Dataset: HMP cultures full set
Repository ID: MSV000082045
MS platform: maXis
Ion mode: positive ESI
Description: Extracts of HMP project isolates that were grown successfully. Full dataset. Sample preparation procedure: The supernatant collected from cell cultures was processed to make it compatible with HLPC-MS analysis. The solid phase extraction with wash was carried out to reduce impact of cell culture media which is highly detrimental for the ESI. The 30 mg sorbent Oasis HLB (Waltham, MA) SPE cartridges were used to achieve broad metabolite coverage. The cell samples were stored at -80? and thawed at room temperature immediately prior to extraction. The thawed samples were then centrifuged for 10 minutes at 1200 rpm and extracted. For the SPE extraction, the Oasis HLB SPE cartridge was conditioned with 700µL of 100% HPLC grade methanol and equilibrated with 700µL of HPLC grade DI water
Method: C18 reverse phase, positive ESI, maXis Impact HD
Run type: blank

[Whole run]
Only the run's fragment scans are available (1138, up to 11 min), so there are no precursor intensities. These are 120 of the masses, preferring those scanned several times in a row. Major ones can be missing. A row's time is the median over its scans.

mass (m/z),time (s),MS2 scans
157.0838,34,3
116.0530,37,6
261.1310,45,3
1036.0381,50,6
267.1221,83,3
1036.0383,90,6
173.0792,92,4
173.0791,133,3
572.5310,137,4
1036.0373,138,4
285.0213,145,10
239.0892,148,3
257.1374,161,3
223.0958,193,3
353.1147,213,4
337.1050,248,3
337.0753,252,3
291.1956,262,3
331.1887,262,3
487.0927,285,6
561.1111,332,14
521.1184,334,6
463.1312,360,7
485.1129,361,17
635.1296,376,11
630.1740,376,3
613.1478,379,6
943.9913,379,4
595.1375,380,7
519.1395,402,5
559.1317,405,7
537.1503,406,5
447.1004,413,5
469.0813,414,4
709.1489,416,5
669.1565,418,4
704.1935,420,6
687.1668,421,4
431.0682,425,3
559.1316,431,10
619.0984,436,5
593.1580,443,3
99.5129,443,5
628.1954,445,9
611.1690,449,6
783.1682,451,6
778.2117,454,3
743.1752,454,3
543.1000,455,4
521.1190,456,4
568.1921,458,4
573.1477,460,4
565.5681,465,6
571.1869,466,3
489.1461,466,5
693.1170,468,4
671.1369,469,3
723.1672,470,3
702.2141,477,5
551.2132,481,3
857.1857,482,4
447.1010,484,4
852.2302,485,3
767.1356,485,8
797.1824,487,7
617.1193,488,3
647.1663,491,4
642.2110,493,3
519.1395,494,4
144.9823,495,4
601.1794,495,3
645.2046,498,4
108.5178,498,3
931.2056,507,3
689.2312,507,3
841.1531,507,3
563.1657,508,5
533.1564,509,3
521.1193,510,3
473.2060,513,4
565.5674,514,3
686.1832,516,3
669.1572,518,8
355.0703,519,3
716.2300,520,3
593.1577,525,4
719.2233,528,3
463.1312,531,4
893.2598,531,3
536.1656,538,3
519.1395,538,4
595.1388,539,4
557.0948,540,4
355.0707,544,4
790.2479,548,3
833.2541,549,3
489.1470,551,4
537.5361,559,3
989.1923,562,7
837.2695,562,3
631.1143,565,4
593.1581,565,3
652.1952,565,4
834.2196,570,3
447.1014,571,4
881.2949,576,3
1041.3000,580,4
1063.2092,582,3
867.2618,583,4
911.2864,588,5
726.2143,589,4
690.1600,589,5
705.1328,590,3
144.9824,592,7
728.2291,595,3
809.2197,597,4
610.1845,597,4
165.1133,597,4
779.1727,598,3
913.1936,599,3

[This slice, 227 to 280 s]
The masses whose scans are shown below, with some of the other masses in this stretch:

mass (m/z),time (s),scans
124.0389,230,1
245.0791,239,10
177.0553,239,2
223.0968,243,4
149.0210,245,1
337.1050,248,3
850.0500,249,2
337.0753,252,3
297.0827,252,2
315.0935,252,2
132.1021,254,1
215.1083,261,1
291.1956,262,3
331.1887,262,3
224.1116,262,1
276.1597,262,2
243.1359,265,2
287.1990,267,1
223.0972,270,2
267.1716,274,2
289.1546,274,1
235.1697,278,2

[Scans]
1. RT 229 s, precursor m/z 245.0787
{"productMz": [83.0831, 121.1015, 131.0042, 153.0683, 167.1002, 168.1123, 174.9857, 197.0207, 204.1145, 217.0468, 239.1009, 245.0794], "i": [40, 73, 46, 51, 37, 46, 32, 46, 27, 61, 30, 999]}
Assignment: [M+Na]+ of C12H14O4; best candidate, uncertain: Apiole, C=CCc1cc(OC)c2c(c1OC)OCO2.

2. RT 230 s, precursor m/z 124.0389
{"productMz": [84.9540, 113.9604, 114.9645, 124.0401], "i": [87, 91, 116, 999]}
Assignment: Ion formula probably C6H6NO2+.

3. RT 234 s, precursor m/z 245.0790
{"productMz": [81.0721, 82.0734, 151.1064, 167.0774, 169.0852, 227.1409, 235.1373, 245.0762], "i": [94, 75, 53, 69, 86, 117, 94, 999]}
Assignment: Ion formula probably C12H14NaO4+. This scan alone may not settle the call.

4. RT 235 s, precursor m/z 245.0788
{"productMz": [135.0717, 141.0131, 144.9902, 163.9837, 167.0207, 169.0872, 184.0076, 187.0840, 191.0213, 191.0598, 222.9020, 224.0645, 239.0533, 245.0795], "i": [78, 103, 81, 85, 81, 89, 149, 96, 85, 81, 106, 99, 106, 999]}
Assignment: Ion formula probably C12H14NaO4+. This scan alone may not settle the call.

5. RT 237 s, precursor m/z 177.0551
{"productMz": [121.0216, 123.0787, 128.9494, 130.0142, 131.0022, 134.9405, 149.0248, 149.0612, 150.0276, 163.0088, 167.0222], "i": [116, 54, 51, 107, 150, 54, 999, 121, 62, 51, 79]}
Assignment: Ion formula probably C10H9O3+. This scan alone may not settle the call.

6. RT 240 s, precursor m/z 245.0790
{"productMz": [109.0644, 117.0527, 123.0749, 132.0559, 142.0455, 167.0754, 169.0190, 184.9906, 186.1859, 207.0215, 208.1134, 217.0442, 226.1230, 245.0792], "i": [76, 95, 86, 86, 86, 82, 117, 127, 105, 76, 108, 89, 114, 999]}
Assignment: Ion formula probably C12H14NaO4+. This scan alone may not settle the call.

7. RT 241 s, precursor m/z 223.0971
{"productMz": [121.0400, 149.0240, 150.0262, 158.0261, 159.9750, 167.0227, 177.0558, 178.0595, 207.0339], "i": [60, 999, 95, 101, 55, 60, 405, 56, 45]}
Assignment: This mass peaks at the same time as that of scan 1, and the two masses fit one molecule, C12H14O4, as [M+Na]+ there and [M+H]+ here. From this scan alone: [M+H]+ of C12H14O4, probably Diethyl phthalate, CCOC(=O)c1ccccc1C(=O)OCC. This scan alone may not settle the call.
Ranked candidates for C12H14O4 [M+H]+:
- Diethyl phthalate, CCOC(=O)c1ccccc1C(=O)OCC: 77%
- not listed: 23%

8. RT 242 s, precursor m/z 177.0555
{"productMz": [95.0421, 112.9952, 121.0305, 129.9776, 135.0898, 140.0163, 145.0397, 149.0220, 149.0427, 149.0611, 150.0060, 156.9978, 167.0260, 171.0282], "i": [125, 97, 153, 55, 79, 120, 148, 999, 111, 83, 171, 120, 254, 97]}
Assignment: Ion formula probably C10H9O3+. This scan alone may not settle the call.

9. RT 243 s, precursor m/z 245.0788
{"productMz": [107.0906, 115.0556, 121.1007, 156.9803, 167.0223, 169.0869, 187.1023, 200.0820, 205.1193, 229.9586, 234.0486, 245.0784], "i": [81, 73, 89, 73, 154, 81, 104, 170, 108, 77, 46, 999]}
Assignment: Elutes with scan 7, and together they fit one molecule, C12H14O4, as [M+H]+ there and [M+Na]+ here. So this ion is probably C12H14NaO4+.

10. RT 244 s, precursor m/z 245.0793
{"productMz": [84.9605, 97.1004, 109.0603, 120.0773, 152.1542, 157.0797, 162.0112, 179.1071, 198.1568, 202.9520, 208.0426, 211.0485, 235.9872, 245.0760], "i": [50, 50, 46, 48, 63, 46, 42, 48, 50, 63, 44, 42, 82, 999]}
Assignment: Elutes with scan 7, and the two masses fit one molecule, C12H14O4, as [M+H]+ there and [M+Na]+ here. That would make the ion C12H14NaO4+.

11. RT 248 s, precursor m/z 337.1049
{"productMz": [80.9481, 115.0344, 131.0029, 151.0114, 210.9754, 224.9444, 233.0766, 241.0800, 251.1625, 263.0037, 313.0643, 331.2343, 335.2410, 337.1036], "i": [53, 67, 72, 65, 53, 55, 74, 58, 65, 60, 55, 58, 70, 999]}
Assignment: The ion is C18H18NaO5+. Another ion of the same compound would help confirm this.

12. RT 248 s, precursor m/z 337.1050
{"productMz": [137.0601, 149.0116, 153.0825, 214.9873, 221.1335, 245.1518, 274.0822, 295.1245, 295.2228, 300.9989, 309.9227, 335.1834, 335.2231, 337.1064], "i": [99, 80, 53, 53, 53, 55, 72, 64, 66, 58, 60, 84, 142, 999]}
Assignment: The ion is C18H18NaO5+. Another ion of the same compound would help confirm this.

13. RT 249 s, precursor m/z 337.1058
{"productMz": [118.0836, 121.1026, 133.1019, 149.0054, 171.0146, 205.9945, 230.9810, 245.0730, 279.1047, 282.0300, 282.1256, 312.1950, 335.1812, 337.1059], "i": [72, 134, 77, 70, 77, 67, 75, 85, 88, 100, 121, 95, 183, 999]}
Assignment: Ion formula probably C18H18NaO5+. Another ion of the same compound would help confirm this.

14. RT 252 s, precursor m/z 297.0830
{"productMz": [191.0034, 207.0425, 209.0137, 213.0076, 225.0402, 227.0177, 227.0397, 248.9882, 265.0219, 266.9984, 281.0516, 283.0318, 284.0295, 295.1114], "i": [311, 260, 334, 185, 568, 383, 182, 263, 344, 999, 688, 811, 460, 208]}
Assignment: Reads as siloxane background ion.

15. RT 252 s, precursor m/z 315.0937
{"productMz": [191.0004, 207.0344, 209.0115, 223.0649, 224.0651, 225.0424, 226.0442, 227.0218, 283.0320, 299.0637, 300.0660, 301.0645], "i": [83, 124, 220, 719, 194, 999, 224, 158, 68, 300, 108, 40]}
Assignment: Reads as siloxane background ion.

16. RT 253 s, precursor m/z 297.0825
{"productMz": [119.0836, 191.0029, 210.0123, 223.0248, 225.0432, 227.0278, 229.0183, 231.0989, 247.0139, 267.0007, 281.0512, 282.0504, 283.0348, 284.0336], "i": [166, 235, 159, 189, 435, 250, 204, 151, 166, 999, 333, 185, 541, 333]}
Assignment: Reads as siloxane background ion.

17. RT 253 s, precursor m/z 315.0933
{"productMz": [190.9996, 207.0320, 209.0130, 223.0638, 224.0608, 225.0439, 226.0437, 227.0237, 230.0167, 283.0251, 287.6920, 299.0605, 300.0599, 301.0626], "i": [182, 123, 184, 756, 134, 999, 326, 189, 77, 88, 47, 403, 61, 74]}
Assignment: Reads as siloxane background ion.

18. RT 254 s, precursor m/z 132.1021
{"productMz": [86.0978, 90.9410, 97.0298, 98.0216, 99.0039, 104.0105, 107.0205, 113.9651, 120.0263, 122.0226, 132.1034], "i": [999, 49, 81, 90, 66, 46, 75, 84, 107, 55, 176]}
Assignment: The ion is C6H14NO2+. This scan alone may not settle the call.

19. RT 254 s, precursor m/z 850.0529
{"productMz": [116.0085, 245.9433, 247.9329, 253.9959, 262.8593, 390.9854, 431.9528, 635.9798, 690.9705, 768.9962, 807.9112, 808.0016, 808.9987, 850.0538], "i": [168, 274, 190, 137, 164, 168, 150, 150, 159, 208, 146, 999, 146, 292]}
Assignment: Neutral losses: C3H6 to 808.0016.

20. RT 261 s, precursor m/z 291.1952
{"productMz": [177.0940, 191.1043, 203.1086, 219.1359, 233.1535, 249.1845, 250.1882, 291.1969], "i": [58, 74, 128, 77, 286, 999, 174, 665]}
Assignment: Likely formula C18H26O3 ([M+H]+, ion C18H27O3+). This scan alone may not settle the call.

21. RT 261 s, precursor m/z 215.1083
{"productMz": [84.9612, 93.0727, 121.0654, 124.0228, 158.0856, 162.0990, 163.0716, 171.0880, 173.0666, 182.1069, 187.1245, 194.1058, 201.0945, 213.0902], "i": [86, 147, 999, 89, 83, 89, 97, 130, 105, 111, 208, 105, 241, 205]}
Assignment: Ion formula probably C14H15O2+. This scan alone may not settle the call.

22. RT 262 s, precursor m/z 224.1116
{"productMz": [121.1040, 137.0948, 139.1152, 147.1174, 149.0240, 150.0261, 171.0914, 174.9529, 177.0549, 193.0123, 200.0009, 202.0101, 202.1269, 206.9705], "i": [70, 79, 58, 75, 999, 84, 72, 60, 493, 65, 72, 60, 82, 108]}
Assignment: Fragments with one fitting formula: 147.1174 C11H15+.

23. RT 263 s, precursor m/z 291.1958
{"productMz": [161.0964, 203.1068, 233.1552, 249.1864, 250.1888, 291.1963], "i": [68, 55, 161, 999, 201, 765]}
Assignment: The ion is C18H27O3+. This scan alone may not settle the call.

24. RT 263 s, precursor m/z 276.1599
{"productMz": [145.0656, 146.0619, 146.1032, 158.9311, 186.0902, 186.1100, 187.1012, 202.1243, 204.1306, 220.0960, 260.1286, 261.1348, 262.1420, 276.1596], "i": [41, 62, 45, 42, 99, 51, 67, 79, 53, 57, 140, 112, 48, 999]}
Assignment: Assigned ions: 260.1286 C15H18NO3+, 220.0960 C12H14NO3+, 186.0902 C12H12NO+. Likely formula C16H21NO3 ([M+H]+, ion C16H22NO3+).

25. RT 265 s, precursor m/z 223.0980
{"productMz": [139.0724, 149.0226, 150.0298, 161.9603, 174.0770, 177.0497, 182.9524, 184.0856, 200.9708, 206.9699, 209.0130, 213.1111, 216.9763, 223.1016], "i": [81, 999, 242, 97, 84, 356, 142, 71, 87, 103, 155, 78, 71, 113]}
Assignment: Ion formula probably C12H15O4+.
Ranked candidates for C12H14O4 [M+H]+:
- Diethyl phthalate, CCOC(=O)c1ccccc1C(=O)OCC: 39%
- not listed: 61%

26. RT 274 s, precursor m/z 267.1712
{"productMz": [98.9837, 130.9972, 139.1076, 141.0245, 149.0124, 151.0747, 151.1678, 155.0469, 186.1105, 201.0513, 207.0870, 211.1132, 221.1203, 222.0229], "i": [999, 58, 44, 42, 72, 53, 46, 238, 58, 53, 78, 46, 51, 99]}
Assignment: Tentatively Tributyl phosphate, CCCCOP(=O)(OCCCC)OCCCC or a related isomer (C12H27O4P, [M+H]+).
Ranked candidates for C12H27O4P [M+H]+:
- Tributyl phosphate, CCCCOP(=O)(OCCCC)OCCCC: 39%
- Triisobutyl phosphate, CC(C)COP(=O)(OCC(C)C)OCC(C)C: 9%
- not listed: 52%

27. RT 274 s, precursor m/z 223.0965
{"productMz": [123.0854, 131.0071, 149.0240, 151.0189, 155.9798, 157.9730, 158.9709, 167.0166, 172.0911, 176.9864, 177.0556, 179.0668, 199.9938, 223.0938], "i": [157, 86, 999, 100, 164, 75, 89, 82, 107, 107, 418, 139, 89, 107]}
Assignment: Likely formula C12H14O4 ([M+H]+, ion C12H15O4+).

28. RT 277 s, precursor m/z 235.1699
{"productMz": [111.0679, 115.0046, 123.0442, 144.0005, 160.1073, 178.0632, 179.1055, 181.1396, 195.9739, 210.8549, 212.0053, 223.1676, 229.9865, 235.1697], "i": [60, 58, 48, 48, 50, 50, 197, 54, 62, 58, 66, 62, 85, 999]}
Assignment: The ion is C15H23O2+. This scan alone may not settle the call.

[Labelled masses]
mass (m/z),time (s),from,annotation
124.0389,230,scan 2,tentatively C6H6NO2+
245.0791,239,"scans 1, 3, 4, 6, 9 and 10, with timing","tentatively Apiole, C12H14O4 [M+Na]+, though it may just be [M+Na]+ of the molecule that gives 223.0968 (likely Diethyl phthalate), usually a lab contaminant"
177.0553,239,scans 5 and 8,tentatively C10H9O3+
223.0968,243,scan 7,"likely Diethyl phthalate, C12H14O4 [M+H]+, usually a lab contaminant"
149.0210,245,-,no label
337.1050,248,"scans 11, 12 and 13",probably C18H18NaO5+
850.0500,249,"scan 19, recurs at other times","no label (perhaps background, or a peak's tail)"
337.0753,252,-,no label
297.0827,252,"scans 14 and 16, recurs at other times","probably a siloxane background ion (perhaps background, or a peak's tail)"
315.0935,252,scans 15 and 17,probably a siloxane background ion
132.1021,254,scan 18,probably C6H14NO2+
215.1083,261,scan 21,tentatively C14H15O2+
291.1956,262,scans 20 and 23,probably C18H26O3 [M+H]+
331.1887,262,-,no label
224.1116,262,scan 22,no label
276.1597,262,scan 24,probably C16H21NO3 [M+H]+
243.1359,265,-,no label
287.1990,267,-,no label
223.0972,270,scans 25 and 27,probably C12H14O4 [M+H]+
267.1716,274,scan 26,"tentatively Tributyl phosphate or an isomer, C12H27O4P [M+H]+, usually a lab contaminant"
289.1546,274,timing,"probably [M+Na]+ of the molecule that gives 267.1716 (tentatively Tributyl phosphate or an isomer), usually a lab contaminant"
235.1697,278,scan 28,probably C15H23O2+

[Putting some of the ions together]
- At 274 s, 2 masses probably come from one molecule, tentatively Tributyl phosphate or an isomer (C12H27O4P), usually a lab contaminant: 267.1716 [M+H]+ and 289.1546 [M+Na]+.